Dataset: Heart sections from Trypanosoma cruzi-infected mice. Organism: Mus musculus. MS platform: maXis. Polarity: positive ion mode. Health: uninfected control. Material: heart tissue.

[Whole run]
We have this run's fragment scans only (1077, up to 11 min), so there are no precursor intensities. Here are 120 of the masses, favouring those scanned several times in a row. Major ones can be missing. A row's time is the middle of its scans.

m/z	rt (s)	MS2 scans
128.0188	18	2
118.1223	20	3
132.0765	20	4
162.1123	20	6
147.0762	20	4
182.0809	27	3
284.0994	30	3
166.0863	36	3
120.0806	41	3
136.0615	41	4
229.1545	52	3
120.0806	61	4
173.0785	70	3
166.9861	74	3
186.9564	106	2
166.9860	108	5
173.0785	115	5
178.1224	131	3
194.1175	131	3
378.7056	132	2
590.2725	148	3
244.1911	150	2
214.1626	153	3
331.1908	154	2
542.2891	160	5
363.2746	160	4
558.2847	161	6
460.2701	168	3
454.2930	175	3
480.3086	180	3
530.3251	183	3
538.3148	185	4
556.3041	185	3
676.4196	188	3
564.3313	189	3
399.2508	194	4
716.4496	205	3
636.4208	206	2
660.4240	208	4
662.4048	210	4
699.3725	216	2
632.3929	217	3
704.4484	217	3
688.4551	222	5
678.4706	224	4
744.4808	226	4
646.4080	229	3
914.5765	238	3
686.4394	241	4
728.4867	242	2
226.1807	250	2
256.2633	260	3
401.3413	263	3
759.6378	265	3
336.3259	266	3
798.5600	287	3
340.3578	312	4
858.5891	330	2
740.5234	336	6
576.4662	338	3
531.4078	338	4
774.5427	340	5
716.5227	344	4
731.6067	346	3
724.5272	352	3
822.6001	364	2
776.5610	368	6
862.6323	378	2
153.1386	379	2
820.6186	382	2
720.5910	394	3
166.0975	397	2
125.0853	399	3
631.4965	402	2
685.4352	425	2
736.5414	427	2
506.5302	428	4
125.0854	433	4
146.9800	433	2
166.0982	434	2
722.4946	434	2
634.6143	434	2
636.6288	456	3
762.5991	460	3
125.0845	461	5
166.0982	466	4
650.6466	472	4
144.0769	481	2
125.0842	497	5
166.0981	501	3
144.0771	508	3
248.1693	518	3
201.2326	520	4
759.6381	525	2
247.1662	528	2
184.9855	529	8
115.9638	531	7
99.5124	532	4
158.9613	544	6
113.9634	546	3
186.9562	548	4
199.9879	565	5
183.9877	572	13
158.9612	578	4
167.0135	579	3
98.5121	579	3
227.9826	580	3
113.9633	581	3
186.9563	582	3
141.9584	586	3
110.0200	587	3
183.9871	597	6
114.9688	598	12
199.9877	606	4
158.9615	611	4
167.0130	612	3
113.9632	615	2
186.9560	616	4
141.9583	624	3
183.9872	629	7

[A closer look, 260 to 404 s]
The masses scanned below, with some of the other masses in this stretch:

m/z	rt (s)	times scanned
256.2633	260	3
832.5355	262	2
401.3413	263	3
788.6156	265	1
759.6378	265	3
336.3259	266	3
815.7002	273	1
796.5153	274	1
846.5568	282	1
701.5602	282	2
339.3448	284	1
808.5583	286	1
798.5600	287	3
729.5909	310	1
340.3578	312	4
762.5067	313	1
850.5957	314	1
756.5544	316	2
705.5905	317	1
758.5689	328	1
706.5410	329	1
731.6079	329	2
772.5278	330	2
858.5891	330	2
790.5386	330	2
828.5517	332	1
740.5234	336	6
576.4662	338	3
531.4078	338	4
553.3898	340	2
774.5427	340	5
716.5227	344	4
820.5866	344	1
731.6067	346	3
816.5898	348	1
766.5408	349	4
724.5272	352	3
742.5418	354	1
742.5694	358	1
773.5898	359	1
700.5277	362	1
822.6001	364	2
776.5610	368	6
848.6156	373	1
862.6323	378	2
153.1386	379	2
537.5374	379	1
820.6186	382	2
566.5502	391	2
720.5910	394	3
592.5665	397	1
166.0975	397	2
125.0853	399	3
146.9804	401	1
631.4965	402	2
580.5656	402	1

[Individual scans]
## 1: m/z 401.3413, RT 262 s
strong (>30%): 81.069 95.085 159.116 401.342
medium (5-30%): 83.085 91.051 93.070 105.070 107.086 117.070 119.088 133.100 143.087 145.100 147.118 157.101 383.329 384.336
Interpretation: Ion C27H45O2+, likely [M+H]+ of C27H44O2; structure open.
Candidates for C27H44O2 [M+H]+, with the chance of each:
  CC(C)CCCC(C)C1CCC2C3C(=O)CC4C=C(O)CCC4(C)C3CCC12C, p=7%
  cholesta-5,7-dien-3beta,25-diol, CC(CCCC(C)(C)O)C1CCC2C3=CC=C4CC(O)CCC4(C)C3CCC21C, p=4%
  CC(C)CCCC(C)C1C(=O)C=C2C3CCC4C(CO)CCC4(C)C3CCC21C, p=4%
  alfacalcidol, C=C1C(=CC=C2CCCC3(C)C2CCC3C(C)CCCC(C)C)CC(O)CC1O, p=3%
  not listed, p=82%

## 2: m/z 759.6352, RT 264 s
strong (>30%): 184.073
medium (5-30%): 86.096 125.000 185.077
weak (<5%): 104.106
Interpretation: [M+H]+ of SM 38:1;O2, C43H87N2O6P (rule-based lipid annotation).

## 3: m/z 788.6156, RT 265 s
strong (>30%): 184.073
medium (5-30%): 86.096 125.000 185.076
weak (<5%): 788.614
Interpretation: Level 3: PC 36:1 | C44H86NO8P | [M+H]+. Only the total of carbons and double bonds is known.

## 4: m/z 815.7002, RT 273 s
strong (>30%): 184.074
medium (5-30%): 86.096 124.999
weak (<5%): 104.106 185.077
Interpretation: Lipid: SM 42:1;O2 (C47H95N2O6P, [M+H]+). Sum composition; the individual chains are not resolved.

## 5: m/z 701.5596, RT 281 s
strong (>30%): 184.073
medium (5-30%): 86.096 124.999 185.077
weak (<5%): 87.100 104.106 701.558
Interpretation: Level 3: SM 34:2;O2 | C39H77N2O6P | [M+H]+. Only the total of carbons and double bonds is known.

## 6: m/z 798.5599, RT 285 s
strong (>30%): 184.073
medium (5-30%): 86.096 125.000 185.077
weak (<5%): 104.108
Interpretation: Lipid PC 36:4;O (C44H80NO9P, [M+H]+); chains and positions are not fixed.

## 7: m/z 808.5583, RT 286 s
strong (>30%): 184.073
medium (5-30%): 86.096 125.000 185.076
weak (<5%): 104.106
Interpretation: Tentative composition C45H79NO9P+.

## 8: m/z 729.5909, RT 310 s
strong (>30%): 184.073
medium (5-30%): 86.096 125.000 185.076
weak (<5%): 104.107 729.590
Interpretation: SM 36:2;O2, C41H81N2O6P, [M+H]+; sphingomyelin by its class-specific fragments.

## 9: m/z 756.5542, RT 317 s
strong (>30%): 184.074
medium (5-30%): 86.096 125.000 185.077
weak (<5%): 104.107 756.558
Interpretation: Fragments are those of a phosphatidylcholine. Mass fits PC 34:3, C42H78NO8P, as [M+H]+.

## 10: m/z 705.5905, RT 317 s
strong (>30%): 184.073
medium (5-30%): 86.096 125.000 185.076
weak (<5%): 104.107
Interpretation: Level 3: SM 34:0;O2 | C39H81N2O6P | [M+H]+. Sum composition; the individual chains are not resolved.

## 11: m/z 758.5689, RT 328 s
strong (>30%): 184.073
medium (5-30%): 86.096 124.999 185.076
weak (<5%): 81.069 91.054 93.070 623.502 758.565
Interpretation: PC 34:2, C42H80NO8P, [M+H]+; phosphatidylcholine by its class-specific fragments.

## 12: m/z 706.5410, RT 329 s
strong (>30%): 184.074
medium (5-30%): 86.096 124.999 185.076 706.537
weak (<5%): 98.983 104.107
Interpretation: [M+H]+ of PC 30:0, C38H76NO8P (rule-based lipid annotation). Only the total of carbons and double bonds is known.

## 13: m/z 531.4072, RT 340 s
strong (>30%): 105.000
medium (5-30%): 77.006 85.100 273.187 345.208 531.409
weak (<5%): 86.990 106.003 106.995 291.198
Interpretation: Composition C30H59O5S+; not identified further. Likely class: Carboxylic acids and derivatives.

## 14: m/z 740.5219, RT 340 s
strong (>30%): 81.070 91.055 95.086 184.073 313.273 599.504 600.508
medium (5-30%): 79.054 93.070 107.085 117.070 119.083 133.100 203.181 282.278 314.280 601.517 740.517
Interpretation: Composition C41H75NO8P+; not identified further.

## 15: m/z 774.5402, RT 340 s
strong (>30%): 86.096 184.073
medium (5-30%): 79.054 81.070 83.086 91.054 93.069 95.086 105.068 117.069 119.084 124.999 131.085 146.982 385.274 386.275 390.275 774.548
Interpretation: Composition C45H77NO7P+; not identified further. Likely class: Glycerophospholipids.

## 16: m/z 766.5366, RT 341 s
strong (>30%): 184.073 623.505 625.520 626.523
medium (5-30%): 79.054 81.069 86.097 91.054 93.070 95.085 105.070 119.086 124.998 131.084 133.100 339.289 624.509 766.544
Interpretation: Composition C43H77NO8P+; not identified further. Likely class: Glycerophospholipids.

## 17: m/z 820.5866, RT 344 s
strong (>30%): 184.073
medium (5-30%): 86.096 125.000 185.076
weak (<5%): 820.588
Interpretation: Composition C47H83NO8P+; not identified further. Likely class: Glycerophospholipids.

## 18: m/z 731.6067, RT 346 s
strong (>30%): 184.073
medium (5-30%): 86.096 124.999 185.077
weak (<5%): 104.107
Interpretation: Fragments are those of a sphingomyelin. Mass fits SM 36:1;O2, C41H83N2O6P, as [M+H]+. Only the total of carbons and double bonds is known.

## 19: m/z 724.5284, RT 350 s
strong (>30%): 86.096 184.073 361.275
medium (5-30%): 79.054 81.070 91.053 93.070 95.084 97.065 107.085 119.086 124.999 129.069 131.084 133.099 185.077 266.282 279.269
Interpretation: Composition C41H75NO7P+; not identified further.

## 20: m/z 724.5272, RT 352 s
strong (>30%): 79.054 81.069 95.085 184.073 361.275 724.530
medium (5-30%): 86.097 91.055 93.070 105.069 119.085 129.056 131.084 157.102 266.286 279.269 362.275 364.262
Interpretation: Composition C41H75NO7P+; not identified further.

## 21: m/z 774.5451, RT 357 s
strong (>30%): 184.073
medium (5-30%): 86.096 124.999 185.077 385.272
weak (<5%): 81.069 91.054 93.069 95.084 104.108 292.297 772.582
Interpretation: Composition C45H77NO7P+; not identified further. Likely class: Glycerophospholipids.

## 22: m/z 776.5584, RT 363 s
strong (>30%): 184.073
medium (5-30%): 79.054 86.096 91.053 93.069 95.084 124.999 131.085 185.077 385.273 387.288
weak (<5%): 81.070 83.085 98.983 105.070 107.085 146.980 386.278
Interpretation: Tentative composition C45H79NO7P+.

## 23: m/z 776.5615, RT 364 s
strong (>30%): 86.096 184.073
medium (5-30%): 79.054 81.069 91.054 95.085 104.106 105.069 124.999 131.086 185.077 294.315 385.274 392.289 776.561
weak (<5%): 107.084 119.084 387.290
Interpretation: Tentative composition C45H79NO7P+.

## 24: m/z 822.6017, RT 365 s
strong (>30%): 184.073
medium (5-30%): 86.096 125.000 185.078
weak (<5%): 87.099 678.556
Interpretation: Composition C47H85NO8P+; not identified further. Likely class: Glycerophospholipids.

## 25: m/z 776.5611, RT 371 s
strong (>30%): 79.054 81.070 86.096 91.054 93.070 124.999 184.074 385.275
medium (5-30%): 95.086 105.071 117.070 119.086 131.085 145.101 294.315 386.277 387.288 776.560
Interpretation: Composition C45H79NO7P+; not identified further. Likely class: Glycerophospholipids.

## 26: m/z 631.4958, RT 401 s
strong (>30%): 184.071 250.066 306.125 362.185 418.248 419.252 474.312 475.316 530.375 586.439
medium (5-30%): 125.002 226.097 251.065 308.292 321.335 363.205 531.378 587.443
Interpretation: Mass differences fit C2H7N to 586.439.

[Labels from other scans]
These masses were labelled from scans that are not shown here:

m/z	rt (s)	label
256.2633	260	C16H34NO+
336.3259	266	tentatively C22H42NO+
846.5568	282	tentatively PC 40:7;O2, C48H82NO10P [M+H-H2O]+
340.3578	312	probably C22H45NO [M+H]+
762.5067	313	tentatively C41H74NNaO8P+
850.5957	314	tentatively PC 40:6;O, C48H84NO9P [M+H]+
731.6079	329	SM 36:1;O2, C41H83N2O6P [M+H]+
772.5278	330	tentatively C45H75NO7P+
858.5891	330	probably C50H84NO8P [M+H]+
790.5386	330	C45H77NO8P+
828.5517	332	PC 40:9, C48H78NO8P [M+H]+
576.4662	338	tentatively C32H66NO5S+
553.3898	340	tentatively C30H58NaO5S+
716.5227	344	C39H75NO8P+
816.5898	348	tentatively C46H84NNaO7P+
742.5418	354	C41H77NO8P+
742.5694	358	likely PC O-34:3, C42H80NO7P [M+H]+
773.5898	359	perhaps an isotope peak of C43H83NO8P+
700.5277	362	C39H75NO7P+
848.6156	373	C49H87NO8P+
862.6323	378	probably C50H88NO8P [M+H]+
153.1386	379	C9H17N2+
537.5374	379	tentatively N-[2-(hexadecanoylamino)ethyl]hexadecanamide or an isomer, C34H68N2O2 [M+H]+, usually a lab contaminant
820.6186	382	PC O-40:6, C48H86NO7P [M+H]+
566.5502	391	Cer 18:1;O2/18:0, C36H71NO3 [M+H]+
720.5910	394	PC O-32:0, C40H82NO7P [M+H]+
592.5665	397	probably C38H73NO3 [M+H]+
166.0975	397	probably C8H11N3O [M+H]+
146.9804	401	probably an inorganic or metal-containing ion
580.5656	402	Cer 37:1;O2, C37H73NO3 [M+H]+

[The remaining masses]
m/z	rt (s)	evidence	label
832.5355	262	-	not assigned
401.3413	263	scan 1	probably C27H44O2 [M+H]+
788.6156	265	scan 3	PC 36:1, C44H86NO8P [M+H]+
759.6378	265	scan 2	SM 38:1;O2, C43H87N2O6P [M+H]+
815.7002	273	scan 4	SM 42:1;O2, C47H95N2O6P [M+H]+
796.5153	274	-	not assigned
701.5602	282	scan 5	SM 34:2;O2, C39H77N2O6P [M+H]+
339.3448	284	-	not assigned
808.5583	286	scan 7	tentatively C45H79NO9P+
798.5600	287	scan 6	PC 36:4;O, C44H80NO9P [M+H]+
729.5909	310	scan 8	SM 36:2;O2, C41H81N2O6P [M+H]+
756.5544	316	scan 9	PC 34:3, C42H78NO8P [M+H]+
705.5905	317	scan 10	SM 34:0;O2, C39H81N2O6P [M+H]+
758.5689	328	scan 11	PC 34:2, C42H80NO8P [M+H]+
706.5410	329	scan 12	PC 30:0, C38H76NO8P [M+H]+
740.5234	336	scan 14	C41H75NO8P+
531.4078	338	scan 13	C30H59O5S+
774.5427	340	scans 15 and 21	C45H77NO7P+
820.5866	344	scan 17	C47H83NO8P+
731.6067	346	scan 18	SM 36:1;O2, C41H83N2O6P [M+H]+
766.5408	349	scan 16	C43H77NO8P+
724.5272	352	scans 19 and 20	C41H75NO7P+
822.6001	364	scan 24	C47H85NO8P+
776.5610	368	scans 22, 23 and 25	tentatively C45H79NO7P+
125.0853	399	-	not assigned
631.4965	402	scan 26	not assigned